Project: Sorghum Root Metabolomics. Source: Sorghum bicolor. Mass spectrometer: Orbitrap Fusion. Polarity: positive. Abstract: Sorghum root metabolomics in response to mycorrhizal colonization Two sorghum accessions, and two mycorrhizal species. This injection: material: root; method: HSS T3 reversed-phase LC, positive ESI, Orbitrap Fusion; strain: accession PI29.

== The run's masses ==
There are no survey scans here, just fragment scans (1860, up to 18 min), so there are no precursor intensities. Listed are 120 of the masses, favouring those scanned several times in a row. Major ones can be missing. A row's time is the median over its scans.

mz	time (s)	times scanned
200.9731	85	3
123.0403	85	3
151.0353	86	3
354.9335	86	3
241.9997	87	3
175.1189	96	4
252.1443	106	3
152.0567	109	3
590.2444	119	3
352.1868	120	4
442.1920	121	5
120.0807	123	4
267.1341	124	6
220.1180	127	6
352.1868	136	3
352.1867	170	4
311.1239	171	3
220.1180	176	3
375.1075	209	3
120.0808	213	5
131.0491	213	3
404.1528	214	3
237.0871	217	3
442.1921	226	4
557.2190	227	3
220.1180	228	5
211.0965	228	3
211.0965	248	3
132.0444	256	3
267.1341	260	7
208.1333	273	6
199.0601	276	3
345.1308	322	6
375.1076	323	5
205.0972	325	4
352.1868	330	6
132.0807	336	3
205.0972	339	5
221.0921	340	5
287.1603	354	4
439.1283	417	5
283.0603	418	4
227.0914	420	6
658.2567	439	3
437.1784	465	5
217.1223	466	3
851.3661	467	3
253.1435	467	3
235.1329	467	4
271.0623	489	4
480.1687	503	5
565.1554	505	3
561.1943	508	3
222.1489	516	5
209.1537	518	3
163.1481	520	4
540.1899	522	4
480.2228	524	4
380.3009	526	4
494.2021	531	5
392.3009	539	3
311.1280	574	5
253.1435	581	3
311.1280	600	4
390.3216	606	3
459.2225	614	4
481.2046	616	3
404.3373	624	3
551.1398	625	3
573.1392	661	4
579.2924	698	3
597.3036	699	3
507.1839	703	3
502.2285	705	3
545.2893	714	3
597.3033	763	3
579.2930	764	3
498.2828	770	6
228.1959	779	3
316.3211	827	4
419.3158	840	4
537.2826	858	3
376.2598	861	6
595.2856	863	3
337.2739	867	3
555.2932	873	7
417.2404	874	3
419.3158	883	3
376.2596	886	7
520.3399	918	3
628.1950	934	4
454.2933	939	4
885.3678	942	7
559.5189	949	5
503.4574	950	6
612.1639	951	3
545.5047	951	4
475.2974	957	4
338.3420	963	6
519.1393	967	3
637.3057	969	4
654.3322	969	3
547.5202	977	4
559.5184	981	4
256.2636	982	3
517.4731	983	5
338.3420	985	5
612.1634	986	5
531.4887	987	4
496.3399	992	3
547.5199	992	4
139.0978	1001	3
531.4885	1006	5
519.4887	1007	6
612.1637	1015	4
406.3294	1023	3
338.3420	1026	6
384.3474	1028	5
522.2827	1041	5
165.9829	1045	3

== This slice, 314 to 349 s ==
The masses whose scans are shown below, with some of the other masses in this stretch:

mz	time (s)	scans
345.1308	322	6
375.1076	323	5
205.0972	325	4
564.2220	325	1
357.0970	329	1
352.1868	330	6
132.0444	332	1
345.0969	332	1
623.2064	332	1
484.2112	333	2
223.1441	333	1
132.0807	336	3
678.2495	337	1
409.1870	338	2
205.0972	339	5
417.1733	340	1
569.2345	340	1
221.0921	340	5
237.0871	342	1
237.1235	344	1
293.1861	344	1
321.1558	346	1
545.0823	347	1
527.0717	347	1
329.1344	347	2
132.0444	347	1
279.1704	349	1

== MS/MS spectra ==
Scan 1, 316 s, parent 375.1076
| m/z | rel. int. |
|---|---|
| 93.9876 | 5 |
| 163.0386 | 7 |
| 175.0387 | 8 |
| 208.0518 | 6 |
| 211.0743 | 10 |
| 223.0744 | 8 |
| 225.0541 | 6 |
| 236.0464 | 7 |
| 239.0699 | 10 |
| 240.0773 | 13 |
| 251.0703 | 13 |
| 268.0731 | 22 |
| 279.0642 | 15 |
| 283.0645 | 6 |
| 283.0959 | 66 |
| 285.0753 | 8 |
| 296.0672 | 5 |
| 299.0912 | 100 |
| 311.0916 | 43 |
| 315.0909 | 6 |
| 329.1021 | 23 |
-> Likely formula C19H18O8 ([M+H]+, ion C19H19O8+). Estimated probability 0.86.
Peaks: 163.0386 C9H7O3+ | 175.0387 C10H7O3+ | 211.0743 C14H11O2+ | 223.0744 C15H11O2+ | 225.0541 C14H9O3+ | 239.0699 C15H11O3+ | 240.0773 C15H12O3+• | 251.0703 C16H11O3+ | 268.0731 C16H12O4+• | 279.0642 C17H11O4+ | 283.0959 C17H15O4+ | 285.0753 C16H13O5+ | 299.0912 C17H15O5+
Candidates for C19H18O8 [M+H]+, with the chance of each: COc1cc(C2Oc3c(OC)cc(C(=O)C(=O)O)cc3C2CO)ccc1O (in silico), p=0.16 | none of these, p=0.84

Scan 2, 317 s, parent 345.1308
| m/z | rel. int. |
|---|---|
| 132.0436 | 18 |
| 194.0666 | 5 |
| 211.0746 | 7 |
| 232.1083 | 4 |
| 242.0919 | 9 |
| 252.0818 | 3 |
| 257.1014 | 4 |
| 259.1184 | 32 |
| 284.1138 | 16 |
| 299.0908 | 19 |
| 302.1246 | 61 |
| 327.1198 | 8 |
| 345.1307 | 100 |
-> Probably not a sample metabolite as such: calcium adduct ion, CaC11H26N2O6Na+. Estimated probability 0.56.

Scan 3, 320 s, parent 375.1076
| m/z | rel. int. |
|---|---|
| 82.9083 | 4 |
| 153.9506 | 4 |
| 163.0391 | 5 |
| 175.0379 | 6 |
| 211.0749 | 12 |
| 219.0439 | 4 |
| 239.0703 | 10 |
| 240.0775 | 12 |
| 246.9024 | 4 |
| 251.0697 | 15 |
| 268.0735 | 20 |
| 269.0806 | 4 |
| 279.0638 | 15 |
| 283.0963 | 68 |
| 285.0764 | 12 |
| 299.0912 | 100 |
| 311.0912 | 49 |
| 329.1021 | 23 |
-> Likely formula C19H18O8 ([M+H]+, ion C19H19O8+). Estimated probability 0.86.
Peaks: 163.0391 C9H7O3+ | 175.0379 C10H7O3+ | 211.0749 C14H11O2+ | 239.0703 C15H11O3+ | 240.0775 C15H12O3+• | 251.0697 C16H11O3+ | 269.0806 C16H13O4+ | 279.0638 C17H11O4+ | 283.0963 C17H15O4+ | 299.0912 C17H15O5+ | 311.0912 C18H15O5+
Candidates for C19H18O8 [M+H]+, with the chance of each: COc1cc(C2Oc3c(OC)cc(C(=O)C(=O)O)cc3C2CO)ccc1O (in silico), p=0.16 | none of these, p=0.84

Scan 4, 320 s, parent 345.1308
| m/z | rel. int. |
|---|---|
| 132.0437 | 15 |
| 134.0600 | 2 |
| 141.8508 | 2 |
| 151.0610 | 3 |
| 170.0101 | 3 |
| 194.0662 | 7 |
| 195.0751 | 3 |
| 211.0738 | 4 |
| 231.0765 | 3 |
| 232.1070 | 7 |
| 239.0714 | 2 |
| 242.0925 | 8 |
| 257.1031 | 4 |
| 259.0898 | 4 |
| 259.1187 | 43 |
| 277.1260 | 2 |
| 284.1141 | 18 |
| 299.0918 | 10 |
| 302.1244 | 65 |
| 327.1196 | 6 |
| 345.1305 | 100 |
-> Probably not a sample metabolite as such: calcium adduct ion, CaC11H26N2O6Na+. Estimated probability 0.56.

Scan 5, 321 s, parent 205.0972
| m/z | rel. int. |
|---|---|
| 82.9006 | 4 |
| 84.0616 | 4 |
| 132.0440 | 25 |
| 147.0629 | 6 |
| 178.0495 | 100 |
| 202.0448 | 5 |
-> Composition C11H13N2O2+; not identified further. This scan alone may not settle the call. Some main peaks are unassigned, so the spectrum may be mixed.

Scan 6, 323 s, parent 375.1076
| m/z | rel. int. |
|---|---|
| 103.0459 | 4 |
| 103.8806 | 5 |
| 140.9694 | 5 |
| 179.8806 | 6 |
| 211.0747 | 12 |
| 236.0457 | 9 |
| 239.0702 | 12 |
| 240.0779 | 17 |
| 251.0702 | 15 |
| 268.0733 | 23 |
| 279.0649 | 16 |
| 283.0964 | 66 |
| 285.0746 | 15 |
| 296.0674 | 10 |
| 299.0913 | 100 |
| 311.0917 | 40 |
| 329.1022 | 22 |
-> Likely formula C19H18O8 ([M+H]+, ion C19H19O8+). Estimated probability 0.86.
Peaks: 211.0747 C14H11O2+ | 239.0702 C15H11O3+ | 240.0779 C15H12O3+• | 251.0702 C16H11O3+ | 279.0649 C17H11O4+ | 283.0964 C17H15O4+ | 285.0746 C16H13O5+ | 296.0674 C17H12O5+• | 299.0913 C17H15O5+
Candidates for C19H18O8 [M+H]+, with the chance of each: COc1cc(C2Oc3c(OC)cc(C(=O)C(=O)O)cc3C2CO)ccc1O (in silico), p=0.16 | none of these, p=0.84

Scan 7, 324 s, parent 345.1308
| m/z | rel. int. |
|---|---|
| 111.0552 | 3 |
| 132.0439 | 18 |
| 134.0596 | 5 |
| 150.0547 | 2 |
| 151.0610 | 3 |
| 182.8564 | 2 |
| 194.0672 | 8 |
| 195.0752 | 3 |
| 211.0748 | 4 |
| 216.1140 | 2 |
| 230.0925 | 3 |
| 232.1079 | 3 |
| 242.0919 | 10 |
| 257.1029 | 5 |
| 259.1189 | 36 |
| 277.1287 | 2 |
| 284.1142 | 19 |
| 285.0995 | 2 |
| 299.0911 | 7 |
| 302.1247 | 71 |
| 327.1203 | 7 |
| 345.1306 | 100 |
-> Probably not a sample metabolite as such: calcium adduct ion, CaC11H26N2O6Na+. Estimated probability 0.56.

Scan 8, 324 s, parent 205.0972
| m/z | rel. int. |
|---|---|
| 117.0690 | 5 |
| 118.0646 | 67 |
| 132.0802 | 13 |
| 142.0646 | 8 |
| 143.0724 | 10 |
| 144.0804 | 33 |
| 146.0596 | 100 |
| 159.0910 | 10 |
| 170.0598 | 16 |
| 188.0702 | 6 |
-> Likely formula C11H12N2O2 ([M+H]+, ion C11H13N2O2+). Estimated probability 0.95.
Peaks: 117.0690 C9H9+ | 118.0646 C8H8N+ | 132.0802 C9H10N+ | 142.0646 C10H8N+ | 144.0804 C10H10N+ | 146.0596 C9H8NO+ | 159.0910 C10H11N2+ | 170.0598 C11H8NO+ | 188.0702 C11H10NO2+

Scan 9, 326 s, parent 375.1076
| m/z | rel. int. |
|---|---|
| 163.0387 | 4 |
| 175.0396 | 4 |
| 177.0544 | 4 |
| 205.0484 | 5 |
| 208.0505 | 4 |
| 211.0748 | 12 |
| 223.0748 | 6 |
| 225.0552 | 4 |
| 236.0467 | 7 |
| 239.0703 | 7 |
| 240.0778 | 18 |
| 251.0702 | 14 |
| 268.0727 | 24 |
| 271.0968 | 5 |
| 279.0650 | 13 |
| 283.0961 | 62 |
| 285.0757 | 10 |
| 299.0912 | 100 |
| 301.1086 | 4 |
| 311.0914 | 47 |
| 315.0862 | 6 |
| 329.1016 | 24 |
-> Likely formula C19H18O8 ([M+H]+, ion C19H19O8+). Estimated probability 0.86.
Peaks: 177.0544 C10H9O3+ | 205.0484 C11H9O4+ | 211.0748 C14H11O2+ | 223.0748 C15H11O2+ | 239.0703 C15H11O3+ | 240.0778 C15H12O3+• | 251.0702 C16H11O3+ | 268.0727 C16H12O4+• | 279.0650 C17H11O4+ | 283.0961 C17H15O4+ | 285.0757 C16H13O5+ | 299.0912 C17H15O5+ | 311.0914 C18H15O5+ | 315.0862 C17H15O6+ | 329.1016 C18H17O6+
Candidates for C19H18O8 [M+H]+, with the chance of each: COc1cc(C2Oc3c(OC)cc(C(=O)C(=O)O)cc3C2CO)ccc1O (in silico), p=0.16 | none of these, p=0.84

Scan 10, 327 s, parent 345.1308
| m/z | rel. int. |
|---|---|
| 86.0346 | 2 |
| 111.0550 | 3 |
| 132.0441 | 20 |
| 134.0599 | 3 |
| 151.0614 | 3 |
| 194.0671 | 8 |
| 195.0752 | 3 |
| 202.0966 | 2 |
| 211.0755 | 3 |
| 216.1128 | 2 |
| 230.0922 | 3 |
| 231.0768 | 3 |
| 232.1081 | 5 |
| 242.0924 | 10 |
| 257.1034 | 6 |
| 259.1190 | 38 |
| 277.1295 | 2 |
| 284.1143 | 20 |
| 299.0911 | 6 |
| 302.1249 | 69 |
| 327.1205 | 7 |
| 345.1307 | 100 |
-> Probably not a sample metabolite as such: calcium adduct ion, CaC11H26N2O6Na+. Estimated probability 0.56.

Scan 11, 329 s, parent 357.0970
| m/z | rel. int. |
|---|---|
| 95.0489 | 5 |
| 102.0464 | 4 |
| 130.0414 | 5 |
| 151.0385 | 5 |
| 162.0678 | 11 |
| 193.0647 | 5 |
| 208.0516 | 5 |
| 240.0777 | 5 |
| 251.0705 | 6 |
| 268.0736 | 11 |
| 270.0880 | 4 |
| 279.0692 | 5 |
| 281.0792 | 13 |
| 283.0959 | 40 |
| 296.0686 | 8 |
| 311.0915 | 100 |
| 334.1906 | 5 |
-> Composition C19H17O7+; not identified further.

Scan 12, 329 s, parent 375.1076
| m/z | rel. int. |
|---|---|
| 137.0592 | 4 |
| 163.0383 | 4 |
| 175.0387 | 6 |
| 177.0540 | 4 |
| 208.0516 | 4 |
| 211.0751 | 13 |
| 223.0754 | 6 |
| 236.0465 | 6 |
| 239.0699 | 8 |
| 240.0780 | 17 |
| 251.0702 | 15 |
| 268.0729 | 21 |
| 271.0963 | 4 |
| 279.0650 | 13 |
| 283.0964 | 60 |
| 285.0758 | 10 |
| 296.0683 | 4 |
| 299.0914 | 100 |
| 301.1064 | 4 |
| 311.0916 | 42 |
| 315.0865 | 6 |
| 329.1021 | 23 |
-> Likely formula C19H18O8 ([M+H]+, ion C19H19O8+). Estimated probability 0.86.
Peaks: 137.0592 C8H9O2+ | 175.0387 C10H7O3+ | 177.0540 C10H9O3+ | 211.0751 C14H11O2+ | 223.0754 C15H11O2+ | 239.0699 C15H11O3+ | 240.0780 C15H12O3+• | 251.0702 C16H11O3+ | 268.0729 C16H12O4+• | 271.0963 C16H15O4+ | 279.0650 C17H11O4+ | 283.0964 C17H15O4+ | 285.0758 C16H13O5+ | 299.0914 C17H15O5+ | 301.1064 C17H17O5+
Candidates for C19H18O8 [M+H]+, with the chance of each: COc1cc(C2Oc3c(OC)cc(C(=O)C(=O)O)cc3C2CO)ccc1O (in silico), p=0.16 | none of these, p=0.84

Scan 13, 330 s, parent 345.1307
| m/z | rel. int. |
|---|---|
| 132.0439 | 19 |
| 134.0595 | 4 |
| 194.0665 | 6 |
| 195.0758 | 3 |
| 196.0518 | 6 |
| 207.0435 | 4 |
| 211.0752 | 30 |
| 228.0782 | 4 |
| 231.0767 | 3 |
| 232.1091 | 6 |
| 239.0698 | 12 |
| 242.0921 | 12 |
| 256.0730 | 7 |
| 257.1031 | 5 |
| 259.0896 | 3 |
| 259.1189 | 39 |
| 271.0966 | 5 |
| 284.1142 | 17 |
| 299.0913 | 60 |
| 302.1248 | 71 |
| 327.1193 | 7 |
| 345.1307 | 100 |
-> Probably not a sample metabolite as such: calcium adduct ion, CaC11H26N2O6Na+. Estimated probability 0.56.

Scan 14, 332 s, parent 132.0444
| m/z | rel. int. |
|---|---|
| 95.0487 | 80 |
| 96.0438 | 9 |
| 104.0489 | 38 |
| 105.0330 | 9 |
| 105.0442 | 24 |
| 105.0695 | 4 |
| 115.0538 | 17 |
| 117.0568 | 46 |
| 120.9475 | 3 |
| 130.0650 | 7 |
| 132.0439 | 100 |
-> Ion formula probably C8H6NO+. May be an in-source fragment. Some main peaks are unassigned, so the spectrum may be mixed.

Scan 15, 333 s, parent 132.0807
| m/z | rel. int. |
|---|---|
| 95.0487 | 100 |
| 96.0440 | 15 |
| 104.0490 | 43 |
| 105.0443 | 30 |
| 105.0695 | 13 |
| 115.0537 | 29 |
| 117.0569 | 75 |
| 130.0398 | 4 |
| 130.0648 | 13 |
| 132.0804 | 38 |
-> Composition C9H10N+; not identified further. May be an in-source fragment. Estimated probability 1.00.
Peaks: 104.0490 C7H6N+ | 105.0695 C8H9+ | 115.0537 C9H7+ | 117.0569 C8H7N+• | 132.0804 precursor

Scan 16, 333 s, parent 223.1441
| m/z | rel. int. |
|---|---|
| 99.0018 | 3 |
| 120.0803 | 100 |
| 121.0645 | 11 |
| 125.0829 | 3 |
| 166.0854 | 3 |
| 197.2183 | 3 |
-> Composition C12H19N2O2+; not identified further. Estimated probability 0.99.
Peaks: 120.0803 C8H10N+ | 121.0645 C8H9O+

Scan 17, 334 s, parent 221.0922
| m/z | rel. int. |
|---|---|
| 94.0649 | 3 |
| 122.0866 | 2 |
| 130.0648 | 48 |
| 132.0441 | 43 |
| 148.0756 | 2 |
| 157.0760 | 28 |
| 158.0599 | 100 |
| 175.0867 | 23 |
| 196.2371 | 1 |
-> Tentatively Oxindolylalanine, NC(CC1C(=O)Nc2ccccc21)C(=O)O (C11H12N2O3, [M+H]+). Estimated probability 0.56.
Peaks: 130.0648 C9H8N+ | 132.0441 C8H6NO+ | 157.0760 C10H9N2+ | 158.0599 C10H8NO+ | 175.0867 C10H11N2O+
Candidates for C11H12N2O3 [M+H]+, with the chance of each: Oxindolylalanine, NC(CC1C(=O)Nc2ccccc21)C(=O)O, p=0.56 | O=C(O)C1CC2c3ccccc3NOC2N1, p=0.06 | O=C(O)C1CC2(O)c3ccccc3NC2N1, p=0.05 | none of these, p=0.33

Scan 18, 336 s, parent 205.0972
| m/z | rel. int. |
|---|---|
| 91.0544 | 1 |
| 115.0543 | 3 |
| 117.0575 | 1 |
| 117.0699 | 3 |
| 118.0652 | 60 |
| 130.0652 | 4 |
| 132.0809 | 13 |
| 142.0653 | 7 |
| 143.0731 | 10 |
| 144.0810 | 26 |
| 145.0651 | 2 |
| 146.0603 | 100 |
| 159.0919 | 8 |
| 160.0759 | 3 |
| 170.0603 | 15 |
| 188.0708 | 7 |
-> Likely Tryptophan, NC(Cc1c[nH]c2ccccc12)C(=O)O (C11H12N2O2, [M+H]+). Estimated probability 0.71. Likely class: Indoles and derivatives.
Peaks: 118.0652 C8H8N+ | 130.0652 C9H8N+ indolylmethyl (quinolinium) | 132.0809 C9H10N+ | 142.0653 C10H8N+ | 143.0731 C10H9N+• | 144.0810 C10H10N+ | 146.0603 C9H8NO+ | 159.0919 C10H11N2+ tryptophan immonium | 170.0603 C11H8NO+ | 188.0708 C11H10NO2+
Candidates for C11H12N2O2 [M+H]+, with the chance of each: Tryptophan, NC(Cc1c[nH]c2ccccc12)C(=O)O, p=0.71 | none of these, p=0.29

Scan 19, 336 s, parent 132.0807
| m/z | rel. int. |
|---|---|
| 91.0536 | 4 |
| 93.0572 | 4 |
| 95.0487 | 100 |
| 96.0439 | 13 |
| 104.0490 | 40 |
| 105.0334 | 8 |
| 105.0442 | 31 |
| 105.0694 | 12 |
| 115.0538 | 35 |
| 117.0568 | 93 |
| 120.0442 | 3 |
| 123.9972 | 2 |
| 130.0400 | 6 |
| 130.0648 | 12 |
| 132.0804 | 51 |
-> Composition C9H10N+; not identified further. May be an in-source fragment. Estimated probability 1.00.
Peaks: 91.0536 C7H7+ | 104.0490 C7H6N+ | 105.0694 C8H9+ | 115.0538 C9H7+ | 117.0568 C8H7N+• | 132.0804 precursor

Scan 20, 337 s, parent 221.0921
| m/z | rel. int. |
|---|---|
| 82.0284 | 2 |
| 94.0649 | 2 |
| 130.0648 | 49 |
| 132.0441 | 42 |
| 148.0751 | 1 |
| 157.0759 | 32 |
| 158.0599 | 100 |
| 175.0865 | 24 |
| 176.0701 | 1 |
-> Tentatively Oxindolylalanine, NC(CC1C(=O)Nc2ccccc21)C(=O)O (C11H12N2O3, [M+H]+). Estimated probability 0.57.
Peaks: 130.0648 C9H8N+ | 132.0441 C8H6NO+ | 157.0759 C10H9N2+ | 158.0599 C10H8NO+ | 175.0865 C10H11N2O+
Candidates for C11H12N2O3 [M+H]+, with the chance of each: Oxindolylalanine, NC(CC1C(=O)Nc2ccccc21)C(=O)O, p=0.57 | O=C(O)C1CC2c3ccccc3NOC2N1, p=0.06 | O=C(O)C1CC2(O)c3ccccc3NC2N1, p=0.05 | none of these, p=0.32

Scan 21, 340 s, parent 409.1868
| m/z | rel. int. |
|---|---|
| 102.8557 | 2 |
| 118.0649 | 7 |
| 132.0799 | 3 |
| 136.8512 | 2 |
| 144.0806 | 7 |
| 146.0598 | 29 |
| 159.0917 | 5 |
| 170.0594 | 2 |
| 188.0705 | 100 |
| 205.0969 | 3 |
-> Appears at about the same time as scan 18, and the two masses fit one molecule, C11H12N2O2, as [M+H]+ there and [2M+H]+ here. So this ion is probably C22H25N4O4+.
Peaks: 118.0649 C8H8N+ | 144.0806 C10H10N+ | 146.0598 C9H8NO+ | 159.0917 C10H11N2+ | 188.0705 C11H10NO2+

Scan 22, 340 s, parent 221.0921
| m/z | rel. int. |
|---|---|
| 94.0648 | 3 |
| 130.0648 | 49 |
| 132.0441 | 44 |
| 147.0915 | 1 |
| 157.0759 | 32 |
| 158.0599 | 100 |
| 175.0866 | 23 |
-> Tentatively Oxindolylalanine, NC(CC1C(=O)Nc2ccccc21)C(=O)O (C11H12N2O3, [M+H]+). Estimated probability 0.57.
Peaks: 130.0648 C9H8N+ | 132.0441 C8H6NO+ | 157.0759 C10H9N2+ | 158.0599 C10H8NO+ | 175.0866 C10H11N2O+
Candidates for C11H12N2O3 [M+H]+, with the chance of each: Oxindolylalanine, NC(CC1C(=O)Nc2ccccc21)C(=O)O, p=0.57 | O=C(O)C1CC2c3ccccc3NOC2N1, p=0.06 | O=C(O)C1CC2(O)c3ccccc3NC2N1, p=0.05 | none of these, p=0.32

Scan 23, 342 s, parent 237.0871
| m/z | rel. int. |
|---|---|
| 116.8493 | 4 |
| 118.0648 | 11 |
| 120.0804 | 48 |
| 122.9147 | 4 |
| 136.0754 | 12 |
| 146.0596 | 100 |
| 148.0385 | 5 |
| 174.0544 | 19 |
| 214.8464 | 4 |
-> Likely formula C11H12N2O4 ([M+H]+, ion C11H13N2O4+). Estimated probability 0.87.
Peaks: 118.0648 C8H8N+ | 120.0804 C8H10N+ | 136.0754 C8H10NO+ | 146.0596 C9H8NO+ | 148.0385 C8H6NO2+ | 174.0544 C10H8NO2+
Candidates for C11H12N2O4 [M+H]+, with the chance of each: 3-(3-hydroxy-2-oxo-2,3-dihydro-1H-indol-3-yl)-alanine, NC(CC1(O)C(=O)Nc2ccccc21)C(=O)O, p=0.40 | none of these, p=0.60

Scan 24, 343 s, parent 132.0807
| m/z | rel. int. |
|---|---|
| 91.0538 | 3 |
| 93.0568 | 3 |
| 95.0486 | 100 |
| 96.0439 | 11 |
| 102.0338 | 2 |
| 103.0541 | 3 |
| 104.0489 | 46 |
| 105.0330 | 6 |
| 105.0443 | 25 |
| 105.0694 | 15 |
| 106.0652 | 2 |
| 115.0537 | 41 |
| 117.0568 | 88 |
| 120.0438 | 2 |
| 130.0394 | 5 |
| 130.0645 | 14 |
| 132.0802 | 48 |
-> Composition C9H10N+; not identified further. May be an in-source fragment. Estimated probability 1.00.
Peaks: 104.0489 C7H6N+ | 105.0694 C8H9+ | 115.0537 C9H7+ | 117.0568 C8H7N+• | 132.0802 precursor

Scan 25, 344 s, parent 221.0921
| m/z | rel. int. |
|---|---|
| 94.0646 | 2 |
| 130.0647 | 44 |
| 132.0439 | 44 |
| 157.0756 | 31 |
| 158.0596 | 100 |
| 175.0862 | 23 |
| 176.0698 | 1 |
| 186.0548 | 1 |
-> Tentatively Oxindolylalanine, NC(CC1C(=O)Nc2ccccc21)C(=O)O (C11H12N2O3, [M+H]+). Estimated probability 0.57.
Peaks: 130.0647 C9H8N+ | 132.0439 C8H6NO+ | 157.0756 C10H9N2+ | 158.0596 C10H8NO+ | 175.0862 C10H11N2O+
Candidates for C11H12N2O3 [M+H]+, with the chance of each: Oxindolylalanine, NC(CC1C(=O)Nc2ccccc21)C(=O)O, p=0.57 | O=C(O)C1CC2c3ccccc3NOC2N1, p=0.06 | O=C(O)C1CC2(O)c3ccccc3NC2N1, p=0.05 | none of these, p=0.32

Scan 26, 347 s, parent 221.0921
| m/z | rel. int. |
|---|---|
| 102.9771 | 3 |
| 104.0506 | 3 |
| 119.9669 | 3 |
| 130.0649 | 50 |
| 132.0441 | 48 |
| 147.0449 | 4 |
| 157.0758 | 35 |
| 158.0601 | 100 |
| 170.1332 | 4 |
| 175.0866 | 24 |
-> Tentatively Oxindolylalanine, NC(CC1C(=O)Nc2ccccc21)C(=O)O (C11H12N2O3, [M+H]+). Estimated probability 0.56.
Peaks: 130.0649 C9H8N+ | 132.0441 C8H6NO+ | 157.0758 C10H9N2+ | 158.0601 C10H8NO+ | 175.0866 C10H11N2O+
Candidates for C11H12N2O3 [M+H]+, with the chance of each: Oxindolylalanine, NC(CC1C(=O)Nc2ccccc21)C(=O)O, p=0.56 | O=C(O)C1CC2c3ccccc3NOC2N1, p=0.06 | O=C(O)C1CC2(O)c3ccccc3NC2N1, p=0.05 | none of these, p=0.33

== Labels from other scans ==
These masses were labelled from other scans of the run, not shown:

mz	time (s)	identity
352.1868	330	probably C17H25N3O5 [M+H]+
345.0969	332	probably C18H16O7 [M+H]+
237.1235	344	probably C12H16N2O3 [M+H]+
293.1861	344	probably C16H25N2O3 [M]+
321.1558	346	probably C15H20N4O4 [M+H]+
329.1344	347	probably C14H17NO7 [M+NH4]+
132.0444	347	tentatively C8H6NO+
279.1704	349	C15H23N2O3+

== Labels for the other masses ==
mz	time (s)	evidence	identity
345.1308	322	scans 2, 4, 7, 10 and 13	probably a calcium adduct ion
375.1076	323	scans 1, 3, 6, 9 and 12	probably C19H18O8 [M+H]+
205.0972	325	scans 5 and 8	probably C11H12N2O2 [M+H]+
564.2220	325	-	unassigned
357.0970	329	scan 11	probably C19H17O7+
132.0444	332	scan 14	tentatively C8H6NO+ (the spectrum may be mixed)
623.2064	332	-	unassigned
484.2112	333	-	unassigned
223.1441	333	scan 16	C12H19N2O2+
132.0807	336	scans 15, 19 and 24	C9H10N+
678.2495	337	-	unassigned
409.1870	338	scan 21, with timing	probably [2M+H]+ of the molecule that gives 205.0972 (likely Tryptophan)
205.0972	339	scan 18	likely Tryptophan, C11H12N2O2 [M+H]+
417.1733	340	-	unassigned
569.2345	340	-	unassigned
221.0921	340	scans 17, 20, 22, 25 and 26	tentatively Oxindolylalanine, C11H12N2O3 [M+H]+
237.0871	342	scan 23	probably C11H12N2O4 [M+H]+
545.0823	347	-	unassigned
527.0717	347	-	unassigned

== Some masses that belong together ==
- At 339 s, 2 masses probably come from one molecule, likely Tryptophan (C11H12N2O2): 205.0972 [M+H]+ and 409.1870 [2M+H]+.